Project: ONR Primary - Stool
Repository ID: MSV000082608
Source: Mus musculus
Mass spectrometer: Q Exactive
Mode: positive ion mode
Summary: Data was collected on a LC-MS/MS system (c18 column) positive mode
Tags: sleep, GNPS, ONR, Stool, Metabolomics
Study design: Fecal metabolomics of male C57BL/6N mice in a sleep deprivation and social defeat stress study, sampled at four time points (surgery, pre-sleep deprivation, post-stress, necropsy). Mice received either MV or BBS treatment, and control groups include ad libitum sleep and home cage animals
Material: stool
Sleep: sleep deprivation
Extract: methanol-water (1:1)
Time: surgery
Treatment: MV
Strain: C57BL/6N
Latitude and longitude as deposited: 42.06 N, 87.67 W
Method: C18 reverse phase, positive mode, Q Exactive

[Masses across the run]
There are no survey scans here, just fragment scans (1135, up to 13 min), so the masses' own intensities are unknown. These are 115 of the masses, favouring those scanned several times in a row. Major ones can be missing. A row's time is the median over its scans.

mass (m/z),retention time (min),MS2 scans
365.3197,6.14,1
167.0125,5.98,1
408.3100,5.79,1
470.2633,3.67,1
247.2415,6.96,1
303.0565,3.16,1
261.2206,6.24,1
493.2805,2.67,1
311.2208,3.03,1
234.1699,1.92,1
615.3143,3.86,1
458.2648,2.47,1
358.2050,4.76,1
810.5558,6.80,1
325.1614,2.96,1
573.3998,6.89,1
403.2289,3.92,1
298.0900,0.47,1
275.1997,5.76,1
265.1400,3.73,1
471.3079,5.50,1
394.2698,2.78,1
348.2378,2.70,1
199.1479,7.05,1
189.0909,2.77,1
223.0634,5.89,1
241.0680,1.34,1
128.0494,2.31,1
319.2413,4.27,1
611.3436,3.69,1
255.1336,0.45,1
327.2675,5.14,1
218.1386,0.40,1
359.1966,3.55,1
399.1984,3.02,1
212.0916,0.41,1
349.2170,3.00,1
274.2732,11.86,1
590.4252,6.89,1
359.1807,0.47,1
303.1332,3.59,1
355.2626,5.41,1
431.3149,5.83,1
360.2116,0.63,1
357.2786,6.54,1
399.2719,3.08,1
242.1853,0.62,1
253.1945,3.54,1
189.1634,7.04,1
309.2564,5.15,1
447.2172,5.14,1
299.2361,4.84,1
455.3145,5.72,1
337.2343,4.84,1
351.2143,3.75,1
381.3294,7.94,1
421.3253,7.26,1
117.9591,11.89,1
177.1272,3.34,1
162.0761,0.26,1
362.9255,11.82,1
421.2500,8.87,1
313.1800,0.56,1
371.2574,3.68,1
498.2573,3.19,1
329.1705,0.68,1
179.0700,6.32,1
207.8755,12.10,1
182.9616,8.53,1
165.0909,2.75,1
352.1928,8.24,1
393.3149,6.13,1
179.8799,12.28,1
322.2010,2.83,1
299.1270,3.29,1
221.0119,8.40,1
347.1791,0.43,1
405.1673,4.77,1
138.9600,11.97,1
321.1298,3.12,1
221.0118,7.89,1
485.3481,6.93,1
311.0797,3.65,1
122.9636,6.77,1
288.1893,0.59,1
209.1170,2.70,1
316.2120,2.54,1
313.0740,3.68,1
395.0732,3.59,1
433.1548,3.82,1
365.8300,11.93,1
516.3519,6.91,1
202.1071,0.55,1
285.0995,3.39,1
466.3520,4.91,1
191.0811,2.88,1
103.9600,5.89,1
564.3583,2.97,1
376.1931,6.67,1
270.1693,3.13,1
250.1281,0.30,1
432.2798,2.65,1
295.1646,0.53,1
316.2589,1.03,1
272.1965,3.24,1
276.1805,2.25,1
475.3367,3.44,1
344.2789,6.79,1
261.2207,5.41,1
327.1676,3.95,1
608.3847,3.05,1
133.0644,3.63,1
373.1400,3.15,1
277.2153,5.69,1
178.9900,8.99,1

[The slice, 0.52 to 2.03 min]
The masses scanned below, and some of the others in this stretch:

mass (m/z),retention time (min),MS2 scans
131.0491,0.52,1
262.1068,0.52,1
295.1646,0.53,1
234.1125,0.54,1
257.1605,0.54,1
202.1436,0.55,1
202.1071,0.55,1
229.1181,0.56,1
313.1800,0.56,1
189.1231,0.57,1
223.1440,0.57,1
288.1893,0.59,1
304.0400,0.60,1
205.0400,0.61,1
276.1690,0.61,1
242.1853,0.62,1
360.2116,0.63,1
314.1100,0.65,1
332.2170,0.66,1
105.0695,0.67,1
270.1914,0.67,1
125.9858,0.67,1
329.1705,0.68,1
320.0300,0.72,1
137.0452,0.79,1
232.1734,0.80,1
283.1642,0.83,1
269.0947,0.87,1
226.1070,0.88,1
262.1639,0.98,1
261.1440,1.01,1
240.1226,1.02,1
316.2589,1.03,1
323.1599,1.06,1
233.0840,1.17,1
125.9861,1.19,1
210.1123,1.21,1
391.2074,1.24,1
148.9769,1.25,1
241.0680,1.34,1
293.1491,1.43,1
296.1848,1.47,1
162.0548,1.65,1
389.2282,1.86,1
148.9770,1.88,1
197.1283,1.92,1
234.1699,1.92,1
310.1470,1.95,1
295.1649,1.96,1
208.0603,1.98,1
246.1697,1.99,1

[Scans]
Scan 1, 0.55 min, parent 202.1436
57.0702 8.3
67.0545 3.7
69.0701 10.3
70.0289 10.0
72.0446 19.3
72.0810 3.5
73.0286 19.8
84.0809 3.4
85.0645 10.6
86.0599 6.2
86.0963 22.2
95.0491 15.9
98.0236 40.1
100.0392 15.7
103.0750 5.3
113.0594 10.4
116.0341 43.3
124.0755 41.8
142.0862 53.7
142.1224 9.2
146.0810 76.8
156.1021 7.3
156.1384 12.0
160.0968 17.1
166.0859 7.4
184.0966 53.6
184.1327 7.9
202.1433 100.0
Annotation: Likely formula C10H19NO3 ([M+H]+, ion C10H20NO3+).
Assigned peaks: m/z 202.1433 C10H20NO3+ precursor; m/z 184.1327 C10H18NO2+; m/z 160.0968 C7H14NO3+; m/z 156.1384 C9H18NO+; m/z 156.1021 C8H14NO2+; m/z 146.0810 C6H12NO3+; m/z 142.1224 C8H16NO+; m/z 142.0862 C7H12NO2+; m/z 124.0755 C7H10NO+; m/z 116.0341 C4H6NO3+; m/z 113.0594 C6H9O2+; m/z 103.0750 C5H11O2+; m/z 100.0392 C4H6NO2+; m/z 98.0236 C4H4NO2+; m/z 95.0491 C6H7O+; m/z 86.0963 C5H12N+; m/z 86.0599 C4H8NO+; m/z 85.0645 C5H9O+; m/z 84.0809 C5H10N+; m/z 73.0286 C3H5O2+; m/z 72.0810 C4H10N+; m/z 72.0446 C3H6NO+; m/z 70.0289 C3H4NO+; m/z 69.0701 C5H9+; m/z 67.0545 C5H7+; m/z 57.0702 C4H9+

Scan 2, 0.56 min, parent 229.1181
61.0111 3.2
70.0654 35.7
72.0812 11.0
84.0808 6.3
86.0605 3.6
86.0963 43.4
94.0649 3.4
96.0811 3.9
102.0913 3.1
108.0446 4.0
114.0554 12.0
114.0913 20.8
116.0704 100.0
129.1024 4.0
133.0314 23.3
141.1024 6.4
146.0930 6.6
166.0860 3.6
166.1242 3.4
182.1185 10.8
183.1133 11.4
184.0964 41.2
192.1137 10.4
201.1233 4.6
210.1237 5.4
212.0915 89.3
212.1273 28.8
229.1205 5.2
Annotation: Likely formula C10H16N2O4 ([M+H]+, ion C10H17N2O4+).
Assigned peaks: m/z 229.1205 C10H17N2O4+ precursor; m/z 212.0915 C10H14NO4+; m/z 201.1233 C9H17N2O3+; m/z 184.0964 C9H14NO3+; m/z 183.1133 C9H15N2O2+; m/z 141.1024 C7H13N2O+; m/z 116.0704 C5H10NO2+; m/z 114.0913 C6H12NO+; m/z 114.0554 C5H8NO2+; m/z 86.0963 C5H12N+; m/z 84.0808 C5H10N+; m/z 72.0812 C4H10N+; m/z 70.0654 C4H8N+
Structure candidates for C10H16N2O4 [M+H]+, most likely first: 43% CC(CC(N)=O)C(=O)N1CCCC1C(=O)O; 6% Hydroxyprolyl-Proline, O=C(O)C1CCCN1C(=O)C1CC(O)CN1; 4% NC(=O)CCCC(=O)N1CCCC1C(=O)O (in silico); 3% 1-[(2S)-2-acetamidopropanoyl]pyrrolidine-2-carboxylic acid, CC(=O)NC(C)C(=O)N1CCCC1C(=O)O; 44% none of these

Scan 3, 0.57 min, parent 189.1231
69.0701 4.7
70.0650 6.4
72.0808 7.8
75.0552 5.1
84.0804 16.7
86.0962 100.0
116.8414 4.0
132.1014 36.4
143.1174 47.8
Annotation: Likely formula C8H16N2O3 ([M+H]+, ion C8H17N2O3+).
Assigned peaks: m/z 143.1174 C7H15N2O+; m/z 132.1014 C6H14NO2+; m/z 86.0962 C5H12N+; m/z 84.0804 C5H10N+; m/z 75.0552 C2H7N2O+; m/z 72.0808 C4H10N+; m/z 70.0650 C4H8N+; m/z 69.0701 C5H9+
Structure candidates for C8H16N2O3 [M+H]+, most likely first: 15% Gly-Ile, CCC(C)C(NC(=O)CN)C(=O)O; 12% Gly-Leu, CC(C)CC(NC(=O)CN)C(=O)O; 73% none of these

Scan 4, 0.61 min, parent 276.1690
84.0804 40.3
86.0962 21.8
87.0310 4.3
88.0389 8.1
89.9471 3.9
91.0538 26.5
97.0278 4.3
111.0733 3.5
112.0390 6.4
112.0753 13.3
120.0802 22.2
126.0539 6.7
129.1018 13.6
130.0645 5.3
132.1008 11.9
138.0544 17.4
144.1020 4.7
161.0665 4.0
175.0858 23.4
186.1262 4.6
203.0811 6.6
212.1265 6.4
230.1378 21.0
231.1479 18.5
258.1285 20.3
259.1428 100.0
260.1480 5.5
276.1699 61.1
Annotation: Ion formula C15H22N3O2+; adduct and structure open. Likely class: Carboxylic acids and derivatives.
Assigned peaks: m/z 276.1699 C15H22N3O2+ precursor; m/z 259.1428 C15H19N2O2+; m/z 231.1479 C14H19N2O+; m/z 203.0811 C11H11N2O2+; m/z 175.0858 C10H11N2O+; m/z 144.1020 C7H14NO2+; m/z 138.0544 C7H8NO2+; m/z 132.1008 C6H14NO2+; m/z 130.0645 C9H8N+; m/z 129.1018 C6H13N2O+; m/z 126.0539 C6H8NO2+; m/z 120.0802 C8H10N+; m/z 112.0753 C6H10NO+; m/z 112.0390 C5H6NO2+; m/z 97.0278 C5H5O2+; m/z 91.0538 C7H7+; m/z 88.0389 C3H6NO2+; m/z 86.0962 C5H12N+; m/z 84.0804 C5H10N+
Structure candidates for C15H21N3O2 [M+H]+, most likely first: 41% 3-(4-aminobutyl)-6-benzylpiperazine-2,5-dione, NCCCCC1NC(=O)C(Cc2ccccc2)NC1=O; 59% none of these

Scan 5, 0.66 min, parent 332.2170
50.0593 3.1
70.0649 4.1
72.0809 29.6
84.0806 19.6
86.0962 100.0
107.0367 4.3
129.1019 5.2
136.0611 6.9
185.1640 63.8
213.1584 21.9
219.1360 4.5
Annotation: Likely formula C15H29N3O5 ([M+H]+, ion C15H30N3O5+).
Assigned peaks: m/z 185.1640 C10H21N2O+; m/z 136.0611 C4H10NO4+; m/z 129.1019 C6H13N2O+; m/z 86.0962 C5H12N+; m/z 84.0806 C5H10N+; m/z 72.0809 C4H10N+; m/z 70.0649 C4H8N+
Structure candidates for C15H29N3O5 [M+H]+, most likely first: 9% Leu-Val-Thr, CC(C)CC(N)C(=O)NC(C(=O)NC(C(=O)O)C(C)O)C(C)C; 3% Ile-Val-Thr, CCC(C)C(N)C(=O)NC(C(=O)NC(C(=O)O)C(C)O)C(C)C; 88% none of these

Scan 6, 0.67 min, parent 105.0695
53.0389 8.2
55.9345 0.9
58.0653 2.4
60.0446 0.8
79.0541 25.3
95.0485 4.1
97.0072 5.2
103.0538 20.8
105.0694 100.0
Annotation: Ion formula C8H9+; adduct and structure open.
Assigned peaks: m/z 105.0694 C8H9+ precursor; m/z 79.0541 C6H7+; m/z 53.0389 C4H5+

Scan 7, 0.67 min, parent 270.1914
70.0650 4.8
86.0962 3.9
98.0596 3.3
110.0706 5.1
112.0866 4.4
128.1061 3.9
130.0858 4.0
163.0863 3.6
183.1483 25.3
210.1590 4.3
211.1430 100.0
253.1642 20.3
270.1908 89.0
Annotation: Likely formula C12H23N5O2 ([M+H]+, ion C12H24N5O2+).
Assigned peaks: m/z 270.1908 C12H24N5O2+ precursor; m/z 211.1430 C11H19N2O2+; m/z 210.1590 C11H20N3O+; m/z 183.1483 C10H19N2O+; m/z 112.0866 C5H10N3+; m/z 110.0706 C5H8N3+; m/z 70.0650 C4H8N+
Structure candidates for C12H23N5O2 [M+H]+, most likely first: 44% cyclo(L-Leu-Arg), CC(C)CC1NC(=O)C(CCCNC(=N)N)NC1=O; 7% CCC(C)C1NC(=O)C(CCCNC(=N)N)NC1=O (in silico); 49% none of these

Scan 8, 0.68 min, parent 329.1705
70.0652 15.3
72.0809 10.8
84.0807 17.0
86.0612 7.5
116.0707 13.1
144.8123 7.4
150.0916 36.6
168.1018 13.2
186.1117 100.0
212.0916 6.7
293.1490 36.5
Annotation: Likely formula C15H24N2O6 ([M+H]+, ion C15H25N2O6+).
Assigned peaks: m/z 293.1490 C15H21N2O4+; m/z 212.0916 C10H14NO4+; m/z 186.1117 C9H16NO3+; m/z 168.1018 C9H14NO2+; m/z 150.0916 C9H12NO+; m/z 116.0707 C5H10NO2+; m/z 84.0807 C5H10N+; m/z 72.0809 C4H10N+; m/z 70.0652 C4H8N+

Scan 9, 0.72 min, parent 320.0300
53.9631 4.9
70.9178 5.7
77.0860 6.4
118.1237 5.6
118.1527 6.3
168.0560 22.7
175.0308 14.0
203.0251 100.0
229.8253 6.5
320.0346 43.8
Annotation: Unassigned.

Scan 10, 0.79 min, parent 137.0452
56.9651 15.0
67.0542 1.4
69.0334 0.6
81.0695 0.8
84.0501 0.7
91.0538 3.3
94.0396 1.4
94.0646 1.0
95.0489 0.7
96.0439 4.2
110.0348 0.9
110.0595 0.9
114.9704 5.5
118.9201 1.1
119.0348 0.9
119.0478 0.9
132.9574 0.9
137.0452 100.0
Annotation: Likely formula C5H4N4O ([M+H]+, ion C5H5N4O+).

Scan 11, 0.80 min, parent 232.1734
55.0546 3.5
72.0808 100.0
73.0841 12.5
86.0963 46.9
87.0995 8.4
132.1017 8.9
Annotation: [M+H]+ of C11H22N2O3; a weak lead is ValylIsoleucine, CCC(C)C(NC(=O)C(N)C(C)C)C(=O)O or something close to it. What was isolated is the M+1 isotope of that ion.

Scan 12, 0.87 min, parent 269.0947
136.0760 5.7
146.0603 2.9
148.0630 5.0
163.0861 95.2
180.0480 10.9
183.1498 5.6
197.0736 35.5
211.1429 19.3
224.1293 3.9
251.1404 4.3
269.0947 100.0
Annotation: Tentative composition C12H17N2O3S+. This scan alone may not settle the call.
Assigned peaks: m/z 269.0947 C12H17N2O3S+ precursor; m/z 197.0736 C9H13N2OS+; m/z 180.0480 C9H10NOS+; m/z 163.0861 C9H11N2O+; m/z 136.0760 C8H10NO+

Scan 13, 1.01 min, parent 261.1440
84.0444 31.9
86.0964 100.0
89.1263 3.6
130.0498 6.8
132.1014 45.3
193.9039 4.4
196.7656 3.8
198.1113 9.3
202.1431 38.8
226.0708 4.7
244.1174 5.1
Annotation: [M+H]+ of gamma-Glutamylleucine (C11H20N2O5); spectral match. CC(C)CC(NC(=O)CCC(N)C(=O)O)C(=O)O Regioisomers cannot be ruled out by MS2.
Assigned peaks: m/z 244.1174 C11H18NO5+; m/z 198.1113 C10H16NO3+; m/z 132.1014 C6H14NO2+; m/z 130.0498 C5H8NO3+; m/z 86.0964 C5H12N+; m/z 84.0444 C4H6NO+

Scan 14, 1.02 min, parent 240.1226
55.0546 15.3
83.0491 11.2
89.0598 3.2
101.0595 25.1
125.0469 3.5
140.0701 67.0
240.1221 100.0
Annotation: Ion formula C12H18NO4+; adduct and structure open.
Assigned peaks: m/z 240.1221 C12H18NO4+ precursor; m/z 140.0701 C7H10NO2+; m/z 101.0595 C5H9O2+; m/z 89.0598 C4H9O2+; m/z 83.0491 C5H7O+; m/z 55.0546 C4H7+

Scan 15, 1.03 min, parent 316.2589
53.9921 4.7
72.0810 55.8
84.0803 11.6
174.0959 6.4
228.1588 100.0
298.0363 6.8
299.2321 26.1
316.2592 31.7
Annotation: Likely formula C16H33N3O3 ([M+H]+, ion C16H34N3O3+).
Assigned peaks: m/z 316.2592 C16H34N3O3+ precursor; m/z 299.2321 C16H31N2O3+; m/z 228.1588 C12H22NO3+; m/z 84.0803 C5H10N+; m/z 72.0810 C4H10N+
Structure candidates for C16H33N3O3 [M+H]+, most likely first: 14% NCCCCNCCCNC(=O)CCCCCCCC(=O)O (in silico); 6% NCCCNCCCCNC(=O)CCCCCCCC(=O)O (in silico); 80% none of these

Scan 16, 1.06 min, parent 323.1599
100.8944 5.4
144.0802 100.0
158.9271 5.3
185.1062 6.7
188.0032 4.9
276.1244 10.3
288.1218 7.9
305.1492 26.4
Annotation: Likely formula C16H22N2O5 ([M+H]+, ion C16H23N2O5+).
Assigned peaks: m/z 305.1492 C16H21N2O4+; m/z 288.1218 C16H18NO4+; m/z 185.1062 C12H13N2+; m/z 144.0802 C10H10N+
Structure candidates for C16H22N2O5 [M+H]+, most likely first: 7% OCC1OC(O)C(NCCc2c[nH]c3ccccc23)C(O)C1O (in silico); 6% NCCc1cn(C2OC(CO)C(O)C(O)C2O)c2ccccc12; 3% OCC1OC(NCCc2c[nH]c3ccccc23)C(O)C(O)C1O (in silico); 84% none of these

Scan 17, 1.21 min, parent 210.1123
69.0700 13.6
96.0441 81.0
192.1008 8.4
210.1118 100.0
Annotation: Likely formula C11H15NO3 ([M+H]+, ion C11H16NO3+).
Assigned peaks: m/z 210.1118 C11H16NO3+ precursor; m/z 192.1008 C11H14NO2+; m/z 96.0441 C5H6NO+; m/z 69.0700 C5H9+
Structure candidates for C11H15NO3 [M+H]+, most likely first: 7% CN1C(=O)C2(C)C3CCC(O3)C2(C)C1=O; 5% 2-pyridin-3-yloxyhexanoic acid, CCCCC(Oc1cccnc1)C(=O)O; 3% 6-pyridin-3-yloxyhexanoic acid, O=C(O)CCCCCOc1cccnc1; 85% none of these

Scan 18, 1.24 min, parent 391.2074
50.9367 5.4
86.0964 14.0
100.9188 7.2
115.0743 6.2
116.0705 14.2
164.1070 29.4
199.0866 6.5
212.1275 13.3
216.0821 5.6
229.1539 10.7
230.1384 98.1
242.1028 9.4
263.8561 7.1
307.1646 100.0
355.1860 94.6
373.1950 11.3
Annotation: Likely formula C17H30N2O8 ([M+H]+, ion C17H31N2O8+). Likely class: Carboxylic acids and derivatives.
Assigned peaks: m/z 373.1950 C17H29N2O7+; m/z 355.1860 C17H27N2O6+; m/z 307.1646 C16H23N2O4+; m/z 242.1028 C11H16NO5+; m/z 230.1384 C11H20NO4+; m/z 229.1539 C11H21N2O3+; m/z 212.1275 C11H18NO3+; m/z 199.0866 C12H11N2O+; m/z 164.1070 C10H14NO+; m/z 116.0705 C5H10NO2+; m/z 115.0743 C6H11O2+; m/z 86.0964 C5H12N+
Structure candidates for C17H30N2O8 [M+H]+, most likely first: 15% CC(C)CC(NCC(=O)C(O)C(O)C(O)CO)C(=O)N1CCCC1C(=O)O (in silico); 85% none of these

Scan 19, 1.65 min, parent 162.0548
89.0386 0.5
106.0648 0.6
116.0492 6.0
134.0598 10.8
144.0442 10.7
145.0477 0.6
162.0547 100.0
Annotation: Likely formula C9H7NO2 ([M+H]+, ion C9H8NO2+). Likely class: Quinolines and derivatives.
Assigned peaks: m/z 162.0547 C9H8NO2+ precursor; m/z 144.0442 C9H6NO+; m/z 134.0598 C8H8NO+; m/z 116.0492 C8H6N+; m/z 106.0648 C7H8N+; m/z 89.0386 C7H5+
Structure candidates for C9H7NO2 [M+H]+, most likely first: 6% Quinoline-4,8-diol, Oc1ccnc2c(O)cccc12; 5% quinoline-2,6-diol, Oc1ccc2nc(O)ccc2c1; 4% 1,5-isoquinolinediol, O=c1[nH]ccc2c(O)cccc12; 4% 4,6-Dihydroxyquinoline, O=c1cc[nH]c2ccc(O)cc12; 81% none of these

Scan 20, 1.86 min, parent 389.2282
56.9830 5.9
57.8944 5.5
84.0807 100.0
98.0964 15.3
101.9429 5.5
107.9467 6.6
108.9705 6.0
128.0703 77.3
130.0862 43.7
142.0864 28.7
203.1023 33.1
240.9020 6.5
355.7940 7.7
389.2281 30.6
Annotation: Likely formula C18H32N2O7 ([M+H]+, ion C18H33N2O7+). Likely class: Carboxylic acids and derivatives.
Assigned peaks: m/z 389.2281 C18H33N2O7+ precursor; m/z 203.1023 C8H15N2O4+; m/z 142.0864 C7H12NO2+; m/z 130.0862 C6H12NO2+; m/z 128.0703 C6H10NO2+; m/z 98.0964 C6H12N+; m/z 84.0807 C5H10N+

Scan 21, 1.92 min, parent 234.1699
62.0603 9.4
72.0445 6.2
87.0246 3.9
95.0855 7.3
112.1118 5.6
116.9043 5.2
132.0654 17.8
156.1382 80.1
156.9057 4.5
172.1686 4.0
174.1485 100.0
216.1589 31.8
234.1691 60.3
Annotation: Likely formula C11H23NO4 ([M+H]+, ion C11H24NO4+).
Assigned peaks: m/z 234.1691 C11H24NO4+ precursor; m/z 216.1589 C11H22NO3+; m/z 174.1485 C9H20NO2+; m/z 156.1382 C9H18NO+; m/z 132.0654 C5H10NO3+; m/z 112.1118 C7H14N+; m/z 95.0855 C7H11+; m/z 72.0445 C3H6NO+; m/z 62.0603 C2H8NO+
Structure candidates for C11H23NO4 [M+H]+, most likely first: 10% CCCCCC(O)C(CC(=O)O)NCCO (in silico); 90% none of these

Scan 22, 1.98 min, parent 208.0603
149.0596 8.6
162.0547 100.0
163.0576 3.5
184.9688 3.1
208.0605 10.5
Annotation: Likely formula C10H9NO4 ([M+H]+, ion C10H10NO4+).
Assigned peaks: m/z 208.0605 C10H10NO4+ precursor; m/z 162.0547 C9H8NO2+; m/z 149.0596 C9H9O2+

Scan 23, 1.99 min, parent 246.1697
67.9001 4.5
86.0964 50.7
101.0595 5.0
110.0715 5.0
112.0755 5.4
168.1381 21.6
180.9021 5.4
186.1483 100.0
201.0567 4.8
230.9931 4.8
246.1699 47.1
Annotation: Ion formula C12H24NO4+; adduct and structure open. Likely class: Carboxylic acids and derivatives.
Assigned peaks: m/z 246.1699 C12H24NO4+ precursor; m/z 186.1483 C10H20NO2+; m/z 168.1381 C10H18NO+; m/z 112.0755 C6H10NO+; m/z 101.0595 C5H9O2+; m/z 86.0964 C5H12N+

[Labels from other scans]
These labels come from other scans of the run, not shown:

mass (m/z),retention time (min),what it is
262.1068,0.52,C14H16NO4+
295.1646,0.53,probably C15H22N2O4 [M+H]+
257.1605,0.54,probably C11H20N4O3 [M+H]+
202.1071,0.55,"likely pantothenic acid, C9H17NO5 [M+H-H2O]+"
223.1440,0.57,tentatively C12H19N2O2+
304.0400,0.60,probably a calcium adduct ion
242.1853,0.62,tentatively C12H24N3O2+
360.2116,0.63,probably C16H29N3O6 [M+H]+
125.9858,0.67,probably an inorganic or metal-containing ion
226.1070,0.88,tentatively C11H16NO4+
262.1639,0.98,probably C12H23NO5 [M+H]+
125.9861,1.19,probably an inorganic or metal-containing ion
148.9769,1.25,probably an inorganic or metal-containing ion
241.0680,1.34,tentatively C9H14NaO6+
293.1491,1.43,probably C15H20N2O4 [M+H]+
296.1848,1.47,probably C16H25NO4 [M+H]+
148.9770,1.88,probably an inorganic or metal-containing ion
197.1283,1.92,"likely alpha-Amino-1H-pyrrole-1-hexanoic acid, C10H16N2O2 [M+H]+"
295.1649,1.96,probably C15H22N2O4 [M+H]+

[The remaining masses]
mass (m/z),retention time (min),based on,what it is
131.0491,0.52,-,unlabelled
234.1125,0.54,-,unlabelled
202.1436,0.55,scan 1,probably C10H19NO3 [M+H]+
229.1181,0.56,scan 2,probably C10H16N2O4 [M+H]+
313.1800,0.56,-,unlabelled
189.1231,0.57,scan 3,probably C8H16N2O3 [M+H]+
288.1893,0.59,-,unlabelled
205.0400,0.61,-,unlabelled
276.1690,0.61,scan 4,C15H22N3O2+
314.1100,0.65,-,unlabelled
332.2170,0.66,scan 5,probably C15H29N3O5 [M+H]+
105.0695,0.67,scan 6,C8H9+
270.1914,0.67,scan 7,probably C12H23N5O2 [M+H]+
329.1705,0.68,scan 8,probably C15H24N2O6 [M+H]+
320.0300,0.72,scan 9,unlabelled
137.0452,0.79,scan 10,probably C5H4N4O [M+H]+
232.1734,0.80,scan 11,perhaps an isotope peak of C11H23N2O3+
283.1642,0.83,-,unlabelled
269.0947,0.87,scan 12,tentatively C12H17N2O3S+
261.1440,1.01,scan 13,"putatively gamma-Glutamylleucine or an isomer, C11H20N2O5 [M+H]+"
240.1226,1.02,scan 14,C12H18NO4+
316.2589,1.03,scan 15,probably C16H33N3O3 [M+H]+
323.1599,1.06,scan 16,probably C16H22N2O5 [M+H]+
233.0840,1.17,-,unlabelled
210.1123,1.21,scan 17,probably C11H15NO3 [M+H]+
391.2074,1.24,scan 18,probably C17H30N2O8 [M+H]+
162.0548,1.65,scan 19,probably C9H7NO2 [M+H]+
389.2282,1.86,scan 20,probably C18H32N2O7 [M+H]+
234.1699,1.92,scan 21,probably C11H23NO4 [M+H]+
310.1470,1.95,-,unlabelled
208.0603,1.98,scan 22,probably C10H9NO4 [M+H]+
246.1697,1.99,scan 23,C12H24NO4+